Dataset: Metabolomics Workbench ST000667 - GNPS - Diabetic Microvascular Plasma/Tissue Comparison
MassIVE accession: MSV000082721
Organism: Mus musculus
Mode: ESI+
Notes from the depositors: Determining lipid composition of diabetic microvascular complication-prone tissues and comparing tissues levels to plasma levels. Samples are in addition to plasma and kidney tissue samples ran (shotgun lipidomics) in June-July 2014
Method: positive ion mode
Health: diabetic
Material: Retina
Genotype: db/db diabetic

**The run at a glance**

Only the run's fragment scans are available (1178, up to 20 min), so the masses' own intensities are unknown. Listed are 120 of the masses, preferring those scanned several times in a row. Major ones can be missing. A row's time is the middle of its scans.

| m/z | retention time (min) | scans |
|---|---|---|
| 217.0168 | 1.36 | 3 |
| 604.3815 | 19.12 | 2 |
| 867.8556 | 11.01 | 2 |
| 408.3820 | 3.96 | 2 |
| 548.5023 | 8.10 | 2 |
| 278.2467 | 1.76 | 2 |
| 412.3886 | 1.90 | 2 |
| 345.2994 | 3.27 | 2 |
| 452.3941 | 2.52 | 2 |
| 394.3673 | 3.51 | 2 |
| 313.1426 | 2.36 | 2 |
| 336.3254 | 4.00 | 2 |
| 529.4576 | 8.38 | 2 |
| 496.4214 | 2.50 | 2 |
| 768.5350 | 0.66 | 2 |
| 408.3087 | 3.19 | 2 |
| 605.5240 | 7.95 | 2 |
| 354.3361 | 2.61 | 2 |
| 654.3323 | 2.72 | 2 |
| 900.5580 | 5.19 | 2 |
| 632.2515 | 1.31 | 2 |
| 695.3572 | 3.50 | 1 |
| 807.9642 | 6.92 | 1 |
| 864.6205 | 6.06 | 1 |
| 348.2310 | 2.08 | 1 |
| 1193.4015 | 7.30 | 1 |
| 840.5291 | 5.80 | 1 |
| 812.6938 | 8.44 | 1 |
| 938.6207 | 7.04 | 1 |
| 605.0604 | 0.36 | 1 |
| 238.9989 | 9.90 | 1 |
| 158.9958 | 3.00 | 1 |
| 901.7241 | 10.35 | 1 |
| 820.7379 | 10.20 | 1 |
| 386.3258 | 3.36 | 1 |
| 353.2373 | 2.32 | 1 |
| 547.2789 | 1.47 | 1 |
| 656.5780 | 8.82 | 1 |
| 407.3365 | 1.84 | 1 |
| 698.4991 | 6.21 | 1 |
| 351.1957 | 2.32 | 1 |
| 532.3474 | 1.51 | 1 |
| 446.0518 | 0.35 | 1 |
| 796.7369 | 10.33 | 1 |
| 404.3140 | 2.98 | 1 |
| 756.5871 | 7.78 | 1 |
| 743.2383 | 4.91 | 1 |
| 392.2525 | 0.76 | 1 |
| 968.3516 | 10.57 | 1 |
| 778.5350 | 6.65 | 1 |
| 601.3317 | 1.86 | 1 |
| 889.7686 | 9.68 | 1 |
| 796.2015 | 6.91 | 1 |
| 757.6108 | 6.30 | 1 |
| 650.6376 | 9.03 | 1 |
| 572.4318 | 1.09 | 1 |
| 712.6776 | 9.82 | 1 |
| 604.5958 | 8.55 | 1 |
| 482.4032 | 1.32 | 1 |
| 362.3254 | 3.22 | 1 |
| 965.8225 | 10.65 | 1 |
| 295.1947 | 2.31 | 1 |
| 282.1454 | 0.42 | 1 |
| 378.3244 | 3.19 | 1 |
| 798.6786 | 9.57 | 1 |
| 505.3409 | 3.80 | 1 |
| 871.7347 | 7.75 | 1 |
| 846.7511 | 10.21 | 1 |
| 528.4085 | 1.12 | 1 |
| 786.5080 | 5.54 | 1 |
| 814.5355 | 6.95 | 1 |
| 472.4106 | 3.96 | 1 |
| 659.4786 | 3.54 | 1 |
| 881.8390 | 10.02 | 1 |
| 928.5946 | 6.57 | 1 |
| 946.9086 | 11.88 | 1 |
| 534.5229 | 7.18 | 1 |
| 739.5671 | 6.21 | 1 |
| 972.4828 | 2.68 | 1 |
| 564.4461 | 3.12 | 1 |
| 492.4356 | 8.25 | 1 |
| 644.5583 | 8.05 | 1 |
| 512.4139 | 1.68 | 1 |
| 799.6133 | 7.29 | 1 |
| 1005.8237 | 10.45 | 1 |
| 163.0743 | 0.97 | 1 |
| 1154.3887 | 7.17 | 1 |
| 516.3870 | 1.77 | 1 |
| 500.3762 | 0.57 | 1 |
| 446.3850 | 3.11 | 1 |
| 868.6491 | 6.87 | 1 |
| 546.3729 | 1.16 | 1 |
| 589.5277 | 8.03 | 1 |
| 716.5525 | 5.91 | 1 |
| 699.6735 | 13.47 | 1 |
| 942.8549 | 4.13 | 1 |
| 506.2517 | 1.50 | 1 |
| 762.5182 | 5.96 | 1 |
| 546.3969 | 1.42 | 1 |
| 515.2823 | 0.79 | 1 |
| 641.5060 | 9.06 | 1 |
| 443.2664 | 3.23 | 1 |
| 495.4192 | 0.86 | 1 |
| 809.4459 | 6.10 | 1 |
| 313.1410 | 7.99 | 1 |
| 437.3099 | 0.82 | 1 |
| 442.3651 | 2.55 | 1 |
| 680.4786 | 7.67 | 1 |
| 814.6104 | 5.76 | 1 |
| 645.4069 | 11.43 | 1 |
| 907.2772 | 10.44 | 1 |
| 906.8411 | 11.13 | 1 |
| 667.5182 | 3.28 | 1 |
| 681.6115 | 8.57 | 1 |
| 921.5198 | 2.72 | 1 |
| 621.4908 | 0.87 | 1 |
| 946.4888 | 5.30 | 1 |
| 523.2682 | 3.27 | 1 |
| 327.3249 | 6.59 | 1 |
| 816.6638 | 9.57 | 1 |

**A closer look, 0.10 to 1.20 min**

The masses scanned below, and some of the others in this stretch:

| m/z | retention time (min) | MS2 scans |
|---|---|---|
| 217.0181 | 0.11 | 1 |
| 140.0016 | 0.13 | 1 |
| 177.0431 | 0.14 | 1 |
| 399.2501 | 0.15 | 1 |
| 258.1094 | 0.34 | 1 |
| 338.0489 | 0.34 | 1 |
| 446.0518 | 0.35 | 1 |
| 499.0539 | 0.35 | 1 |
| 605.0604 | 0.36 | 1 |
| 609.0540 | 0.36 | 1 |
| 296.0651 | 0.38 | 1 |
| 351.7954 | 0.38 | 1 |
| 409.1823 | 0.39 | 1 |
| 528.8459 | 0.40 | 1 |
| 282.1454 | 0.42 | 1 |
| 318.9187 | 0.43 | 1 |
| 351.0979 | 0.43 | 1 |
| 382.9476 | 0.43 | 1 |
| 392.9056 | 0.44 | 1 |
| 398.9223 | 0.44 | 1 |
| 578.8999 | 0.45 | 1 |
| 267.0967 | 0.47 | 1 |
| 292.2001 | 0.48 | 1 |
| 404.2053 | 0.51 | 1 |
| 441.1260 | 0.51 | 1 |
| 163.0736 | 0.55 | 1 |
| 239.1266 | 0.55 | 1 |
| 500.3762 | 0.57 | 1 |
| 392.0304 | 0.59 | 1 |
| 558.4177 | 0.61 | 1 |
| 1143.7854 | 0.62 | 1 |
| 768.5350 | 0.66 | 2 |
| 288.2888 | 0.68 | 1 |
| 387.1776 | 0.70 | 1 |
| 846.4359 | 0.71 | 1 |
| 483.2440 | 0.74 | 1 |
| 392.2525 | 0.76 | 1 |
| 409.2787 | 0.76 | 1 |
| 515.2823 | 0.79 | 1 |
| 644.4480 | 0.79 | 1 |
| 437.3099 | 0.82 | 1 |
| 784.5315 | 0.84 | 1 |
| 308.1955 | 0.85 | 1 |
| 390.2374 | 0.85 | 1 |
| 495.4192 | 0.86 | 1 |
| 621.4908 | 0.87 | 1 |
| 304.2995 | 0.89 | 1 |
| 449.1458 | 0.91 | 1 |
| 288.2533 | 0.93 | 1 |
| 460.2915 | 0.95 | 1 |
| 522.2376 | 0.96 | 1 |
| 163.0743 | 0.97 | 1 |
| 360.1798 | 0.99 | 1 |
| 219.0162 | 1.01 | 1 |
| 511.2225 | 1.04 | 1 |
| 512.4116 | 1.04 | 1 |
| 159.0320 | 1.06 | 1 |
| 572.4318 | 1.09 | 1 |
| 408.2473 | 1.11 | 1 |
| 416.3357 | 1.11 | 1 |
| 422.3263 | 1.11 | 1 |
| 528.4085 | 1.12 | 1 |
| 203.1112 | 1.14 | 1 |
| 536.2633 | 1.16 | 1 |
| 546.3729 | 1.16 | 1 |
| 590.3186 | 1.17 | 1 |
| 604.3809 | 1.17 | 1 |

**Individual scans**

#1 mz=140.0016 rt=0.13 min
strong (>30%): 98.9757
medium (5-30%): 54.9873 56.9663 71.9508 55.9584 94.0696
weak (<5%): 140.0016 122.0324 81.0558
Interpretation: Reads as inorganic or metal-containing ion. Confidence 0.80.

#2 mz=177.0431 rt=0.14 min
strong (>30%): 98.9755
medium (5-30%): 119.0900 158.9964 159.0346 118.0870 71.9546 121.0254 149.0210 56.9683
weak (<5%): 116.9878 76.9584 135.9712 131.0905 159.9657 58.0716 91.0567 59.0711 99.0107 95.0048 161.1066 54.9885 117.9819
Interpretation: Reads as metal adduct ion. Confidence 0.84.

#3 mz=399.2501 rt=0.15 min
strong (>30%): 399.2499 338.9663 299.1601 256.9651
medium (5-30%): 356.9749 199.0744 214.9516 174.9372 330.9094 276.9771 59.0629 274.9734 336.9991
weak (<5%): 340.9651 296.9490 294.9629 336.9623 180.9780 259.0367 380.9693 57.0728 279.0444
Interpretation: Best ion formula, uncertain: C18H40O7P+. A better scan would help confirm this.

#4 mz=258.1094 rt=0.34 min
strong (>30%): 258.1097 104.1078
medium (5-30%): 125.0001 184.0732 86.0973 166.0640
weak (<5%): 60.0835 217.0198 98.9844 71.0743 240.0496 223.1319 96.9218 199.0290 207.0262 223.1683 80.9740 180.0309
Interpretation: Putatively Glycero-3-phosphocholine (C8H20NO6P, [M+H]+): O=P([O-])(OCC[N+](C)(C)C)OCC(O)CO Stereochemistry is not determined. (Lipids and lipid-like molecules / Glycerophospholipids).
Peaks: 258.1097 C8H21NO6P+ (precursor); 184.0732 C5H15NO4P+ phosphocholine head group; 125.0001 C2H6O4P+; 104.1078 C5H14NO+ choline; 98.9844 H4O4P+; 86.0973 C5H12N+

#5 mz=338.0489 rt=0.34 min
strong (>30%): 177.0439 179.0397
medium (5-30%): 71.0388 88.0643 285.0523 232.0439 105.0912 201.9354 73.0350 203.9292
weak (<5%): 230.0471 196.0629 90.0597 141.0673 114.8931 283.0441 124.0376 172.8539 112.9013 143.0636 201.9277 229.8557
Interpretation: Reads as inorganic or metal-containing ion. A better scan would help confirm this. Confidence 0.69.

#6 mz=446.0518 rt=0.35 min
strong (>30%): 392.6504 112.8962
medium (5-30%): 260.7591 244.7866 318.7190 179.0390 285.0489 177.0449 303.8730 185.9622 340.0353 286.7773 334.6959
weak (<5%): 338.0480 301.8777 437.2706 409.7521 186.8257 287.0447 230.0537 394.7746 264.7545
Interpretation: Reads as inorganic or metal-containing ion. Confidence 0.80.

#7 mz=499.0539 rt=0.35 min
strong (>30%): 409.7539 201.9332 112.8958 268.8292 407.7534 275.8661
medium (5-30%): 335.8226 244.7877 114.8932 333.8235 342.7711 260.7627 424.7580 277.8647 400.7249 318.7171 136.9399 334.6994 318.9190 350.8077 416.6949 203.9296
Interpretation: Reads as inorganic or metal-containing ion. Confidence 0.80.

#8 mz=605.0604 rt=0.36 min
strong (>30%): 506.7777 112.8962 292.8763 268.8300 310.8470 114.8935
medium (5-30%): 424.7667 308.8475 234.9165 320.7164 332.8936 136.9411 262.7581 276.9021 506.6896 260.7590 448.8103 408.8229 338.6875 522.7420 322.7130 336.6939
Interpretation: Reads as inorganic or metal-containing ion. Confidence 0.80.

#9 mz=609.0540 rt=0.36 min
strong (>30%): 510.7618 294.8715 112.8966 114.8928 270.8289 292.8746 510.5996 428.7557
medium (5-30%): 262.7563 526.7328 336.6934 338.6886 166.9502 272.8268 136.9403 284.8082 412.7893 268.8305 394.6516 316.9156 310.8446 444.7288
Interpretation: Reads as inorganic or metal-containing ion. Confidence 0.80.

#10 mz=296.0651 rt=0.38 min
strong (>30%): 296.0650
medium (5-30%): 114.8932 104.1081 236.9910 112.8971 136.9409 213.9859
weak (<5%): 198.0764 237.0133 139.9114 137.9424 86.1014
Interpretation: Comes out with scan 4, and the two masses fit one molecule, C8H20NO6P, as [M+H]+ there and [M+K]+ here. So this ion is probably C8H20KNO6P+.

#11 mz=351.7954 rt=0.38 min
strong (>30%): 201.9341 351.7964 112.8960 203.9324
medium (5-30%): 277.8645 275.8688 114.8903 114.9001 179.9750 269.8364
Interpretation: Reads as inorganic or metal-containing ion. Confidence 0.80.

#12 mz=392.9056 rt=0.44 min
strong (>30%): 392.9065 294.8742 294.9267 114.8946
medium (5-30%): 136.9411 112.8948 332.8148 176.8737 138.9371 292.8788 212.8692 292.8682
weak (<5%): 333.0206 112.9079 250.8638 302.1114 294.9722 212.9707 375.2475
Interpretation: Reads as inorganic or metal-containing ion. Confidence 0.80.

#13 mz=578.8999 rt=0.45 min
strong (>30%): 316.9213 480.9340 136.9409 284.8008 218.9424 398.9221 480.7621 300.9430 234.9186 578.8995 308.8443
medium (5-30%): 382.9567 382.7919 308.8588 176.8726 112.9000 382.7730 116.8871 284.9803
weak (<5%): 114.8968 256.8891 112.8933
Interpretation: Reads as inorganic or metal-containing ion. Confidence 0.80.

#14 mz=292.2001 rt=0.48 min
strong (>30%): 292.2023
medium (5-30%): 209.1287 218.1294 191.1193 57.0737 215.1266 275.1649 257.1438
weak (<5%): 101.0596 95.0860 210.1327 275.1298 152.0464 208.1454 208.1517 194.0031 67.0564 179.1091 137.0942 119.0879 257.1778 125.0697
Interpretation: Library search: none. Tentative formulas, best first: C16H26N3O2+, score 0.10. Low-mass fragments fit 95.0860 C7H11+.

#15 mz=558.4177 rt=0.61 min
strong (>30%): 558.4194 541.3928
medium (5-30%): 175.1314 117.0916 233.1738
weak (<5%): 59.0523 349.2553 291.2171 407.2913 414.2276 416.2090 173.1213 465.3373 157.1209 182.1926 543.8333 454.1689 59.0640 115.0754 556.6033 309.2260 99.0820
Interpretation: Best ion formula, uncertain: C27H60NO10+. The call may need more than this one scan. Confidence 0.60.
Ranked candidates for C27H56O10 [M+NH4]+: PPG (9), CC(O)COC(C)COC(C)COC(C)COC(C)COC(C)COC(C)COC(C)COC(C)CO (0.10); something else (0.90)
Peaks: 558.4194 C27H60NO10+ (precursor); 541.3928 C27H57O10+ (NH3 lost); 291.2171 C15H31O5+; 233.1738 C12H25O4+; 117.0916 C6H13O2+

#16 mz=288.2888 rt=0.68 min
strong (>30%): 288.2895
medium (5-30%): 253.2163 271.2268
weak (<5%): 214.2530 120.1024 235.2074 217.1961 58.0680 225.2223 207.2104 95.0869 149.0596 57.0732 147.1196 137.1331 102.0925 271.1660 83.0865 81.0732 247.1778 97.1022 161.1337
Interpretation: Best ion formula, uncertain: C17H38NO2+.

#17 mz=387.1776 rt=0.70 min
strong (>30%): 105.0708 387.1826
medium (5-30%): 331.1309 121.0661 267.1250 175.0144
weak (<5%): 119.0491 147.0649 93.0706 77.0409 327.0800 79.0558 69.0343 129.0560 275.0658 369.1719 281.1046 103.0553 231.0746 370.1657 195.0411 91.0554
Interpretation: Tentatively Cc1ccc(C2OC3COC(c4ccc(C)cc4)OC3C(C(O)CO)O2)cc1 (C22H26O6, [M+H]+). Confidence 0.51.
Ranked candidates for C22H26O6 [M+H]+: Cc1ccc(C2OC3COC(c4ccc(C)cc4)OC3C(C(O)CO)O2)cc1 (0.51); Cc1ccc(C2OCC(C(O)C(O)C3COC(c4ccc(C)cc4)O3)O2)cc1 (0.05); something else (0.44)
Peaks: 387.1826 C22H27O6+ (precursor); 119.0491 C8H7O+; 105.0708 C8H9+

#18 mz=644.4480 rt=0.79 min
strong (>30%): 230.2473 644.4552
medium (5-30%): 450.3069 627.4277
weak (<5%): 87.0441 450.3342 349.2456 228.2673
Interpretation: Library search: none. Tentative formulas, best first: C31H67NO10P+, score 0.22.

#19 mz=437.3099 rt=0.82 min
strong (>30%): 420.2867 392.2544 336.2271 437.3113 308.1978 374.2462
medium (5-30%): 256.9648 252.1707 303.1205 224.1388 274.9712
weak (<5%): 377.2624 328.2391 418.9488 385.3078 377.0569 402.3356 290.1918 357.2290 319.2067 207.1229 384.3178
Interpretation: Best ion formula, uncertain: C23H41N4O4+. A better scan would help confirm this. Confidence 0.64.
Peaks: 437.3113 C23H41N4O4+ (precursor); 420.2867 C23H38N3O4+ (NH3 lost); 392.2544 C21H34N3O4+ (C2H7N lost); 336.2271 C18H30N3O3+; 328.2391 C20H30N3O+; 308.1978 C16H26N3O3+; 252.1707 C13H22N3O2+; 224.1388 C11H18N3O2+

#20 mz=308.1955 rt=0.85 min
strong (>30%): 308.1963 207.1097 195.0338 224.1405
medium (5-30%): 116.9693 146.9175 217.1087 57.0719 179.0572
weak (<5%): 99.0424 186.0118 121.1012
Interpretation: Ion formula C16H26N3O3+; adduct and structure open. A better scan would help confirm this.

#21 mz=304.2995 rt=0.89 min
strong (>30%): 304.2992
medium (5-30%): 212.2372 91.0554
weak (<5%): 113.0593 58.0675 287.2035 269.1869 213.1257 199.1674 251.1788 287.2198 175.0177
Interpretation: Best ion formula, uncertain: C21H38N+. A better scan would help confirm this.

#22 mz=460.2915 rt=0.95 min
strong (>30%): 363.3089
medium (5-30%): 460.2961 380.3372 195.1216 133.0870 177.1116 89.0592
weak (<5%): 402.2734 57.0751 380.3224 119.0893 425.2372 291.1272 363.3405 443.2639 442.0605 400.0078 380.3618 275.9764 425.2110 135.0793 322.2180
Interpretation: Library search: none. No formula scored well. Neutral losses: SO3 to 380.3372. Low-mass fragments fit 133.0870 C6H13O3+, 89.0592 C4H9O2+.

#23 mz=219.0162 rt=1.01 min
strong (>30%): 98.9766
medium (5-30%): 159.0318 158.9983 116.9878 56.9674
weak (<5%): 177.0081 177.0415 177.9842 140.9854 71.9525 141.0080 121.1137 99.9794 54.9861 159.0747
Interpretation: Reads as metal adduct ion. Confidence 0.66.

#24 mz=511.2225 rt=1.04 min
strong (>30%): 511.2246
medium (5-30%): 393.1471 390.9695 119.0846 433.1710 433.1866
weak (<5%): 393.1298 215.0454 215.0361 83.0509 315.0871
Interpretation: Best ion formula, uncertain: C29H36O6P+. Another ion of the same compound would help confirm this.

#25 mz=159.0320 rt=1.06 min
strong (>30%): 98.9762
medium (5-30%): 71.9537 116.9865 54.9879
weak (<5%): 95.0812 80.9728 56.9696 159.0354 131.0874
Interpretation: Reads as inorganic or metal-containing ion. Confidence 0.80.

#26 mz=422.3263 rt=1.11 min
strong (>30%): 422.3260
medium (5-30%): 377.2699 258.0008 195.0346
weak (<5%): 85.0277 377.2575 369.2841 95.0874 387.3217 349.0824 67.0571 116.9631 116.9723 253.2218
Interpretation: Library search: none. No formula scored well. Neutral losses: C2H7N to 377.2699. Low-mass fragments fit 85.0277 C4H5O2+.

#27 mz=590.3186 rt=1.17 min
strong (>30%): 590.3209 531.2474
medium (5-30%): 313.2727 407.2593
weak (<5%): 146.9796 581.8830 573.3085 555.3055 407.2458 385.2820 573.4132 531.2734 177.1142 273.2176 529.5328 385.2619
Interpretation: A weak lead: LPC 22:6, C30H50NO7P, [M+Na]+. Confidence 0.59.
Peaks: 590.3209 C30H50NNaO7P+ (precursor); 531.2474 C27H41NaO7P+ (C3H9N lost); 407.2593 C27H35O3+; 313.2727 C19H37O3+

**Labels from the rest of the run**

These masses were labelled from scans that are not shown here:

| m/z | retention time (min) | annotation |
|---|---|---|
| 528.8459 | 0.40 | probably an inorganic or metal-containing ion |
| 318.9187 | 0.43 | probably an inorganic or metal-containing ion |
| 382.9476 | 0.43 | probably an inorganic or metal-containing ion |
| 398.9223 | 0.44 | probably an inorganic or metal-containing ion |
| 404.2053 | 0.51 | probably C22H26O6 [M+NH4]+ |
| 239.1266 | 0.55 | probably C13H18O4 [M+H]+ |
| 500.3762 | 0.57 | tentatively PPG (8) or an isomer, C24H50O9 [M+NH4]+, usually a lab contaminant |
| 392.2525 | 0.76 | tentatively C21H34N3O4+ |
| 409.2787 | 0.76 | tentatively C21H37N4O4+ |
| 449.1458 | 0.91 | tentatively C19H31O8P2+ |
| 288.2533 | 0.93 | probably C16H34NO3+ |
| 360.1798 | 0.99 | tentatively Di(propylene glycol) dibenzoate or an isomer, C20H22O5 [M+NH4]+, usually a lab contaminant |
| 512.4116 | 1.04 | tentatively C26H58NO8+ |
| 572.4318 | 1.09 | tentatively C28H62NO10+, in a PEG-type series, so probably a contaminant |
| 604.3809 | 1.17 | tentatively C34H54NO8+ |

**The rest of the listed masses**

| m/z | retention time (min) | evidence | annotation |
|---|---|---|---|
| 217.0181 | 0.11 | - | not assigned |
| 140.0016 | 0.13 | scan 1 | probably an inorganic or metal-containing ion |
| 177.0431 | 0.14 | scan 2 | probably a metal adduct ion |
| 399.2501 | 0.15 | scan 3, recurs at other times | tentatively C18H40O7P+ (perhaps background, or a peak's tail) |
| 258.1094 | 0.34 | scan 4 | putatively Glycero-3-phosphocholine, C8H20NO6P [M+H]+ |
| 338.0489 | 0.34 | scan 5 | probably an inorganic or metal-containing ion |
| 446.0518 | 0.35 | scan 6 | probably an inorganic or metal-containing ion |
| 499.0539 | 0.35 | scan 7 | probably an inorganic or metal-containing ion |
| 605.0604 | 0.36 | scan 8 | probably an inorganic or metal-containing ion |
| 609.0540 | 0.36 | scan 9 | probably an inorganic or metal-containing ion |
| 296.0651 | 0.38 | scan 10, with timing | probably [M+K]+ of the molecule that gives 258.1094 (putatively Glycero-3-phosphocholine) |
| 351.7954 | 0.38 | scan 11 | probably an inorganic or metal-containing ion |
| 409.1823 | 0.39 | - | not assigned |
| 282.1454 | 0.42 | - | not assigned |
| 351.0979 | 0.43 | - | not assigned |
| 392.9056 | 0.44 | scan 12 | probably an inorganic or metal-containing ion |
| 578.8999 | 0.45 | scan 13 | probably an inorganic or metal-containing ion |
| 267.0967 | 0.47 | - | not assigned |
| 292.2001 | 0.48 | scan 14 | not assigned |
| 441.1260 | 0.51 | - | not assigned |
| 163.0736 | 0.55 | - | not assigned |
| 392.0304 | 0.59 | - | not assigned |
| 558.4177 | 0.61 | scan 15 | tentatively C27H60NO10+ |
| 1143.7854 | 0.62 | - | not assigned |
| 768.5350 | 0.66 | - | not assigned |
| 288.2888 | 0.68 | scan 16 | tentatively C17H38NO2+ |
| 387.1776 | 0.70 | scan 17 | tentatively Cc1ccc(C2OC3COC(c4ccc(C)cc4)OC3C(C(O)CO)O2)cc1, C22H26O6 [M+H]+ |
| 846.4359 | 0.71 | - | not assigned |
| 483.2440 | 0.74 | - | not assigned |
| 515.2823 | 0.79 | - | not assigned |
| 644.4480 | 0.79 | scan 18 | not assigned |
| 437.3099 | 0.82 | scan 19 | tentatively C23H41N4O4+ |
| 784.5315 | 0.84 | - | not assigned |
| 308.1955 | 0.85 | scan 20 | probably C16H26N3O3+ |
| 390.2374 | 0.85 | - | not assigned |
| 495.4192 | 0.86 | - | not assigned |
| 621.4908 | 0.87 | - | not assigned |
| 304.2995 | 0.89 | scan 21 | tentatively C21H38N+ |
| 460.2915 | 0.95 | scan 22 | not assigned |
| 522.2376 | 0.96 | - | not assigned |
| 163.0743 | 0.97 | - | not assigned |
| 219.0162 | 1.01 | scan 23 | probably a metal adduct ion |
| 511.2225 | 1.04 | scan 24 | tentatively C29H36O6P+ |
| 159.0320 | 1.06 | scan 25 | probably an inorganic or metal-containing ion |
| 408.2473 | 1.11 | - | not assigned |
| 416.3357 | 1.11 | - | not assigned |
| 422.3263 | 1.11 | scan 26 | not assigned |
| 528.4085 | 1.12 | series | probably a PEG-type polymer or detergent, one of a series 44.026 Da apart in neutral mass |
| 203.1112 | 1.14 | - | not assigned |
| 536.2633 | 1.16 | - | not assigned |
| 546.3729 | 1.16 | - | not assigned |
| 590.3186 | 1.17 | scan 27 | tentatively LPC 22:6, C30H50NO7P [M+Na]+ |

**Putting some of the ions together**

- At 0.34 min, 2 masses probably come from one molecule, putatively Glycero-3-phosphocholine (C8H20NO6P): 258.1094 [M+H]+ and 296.0651 [M+K]+.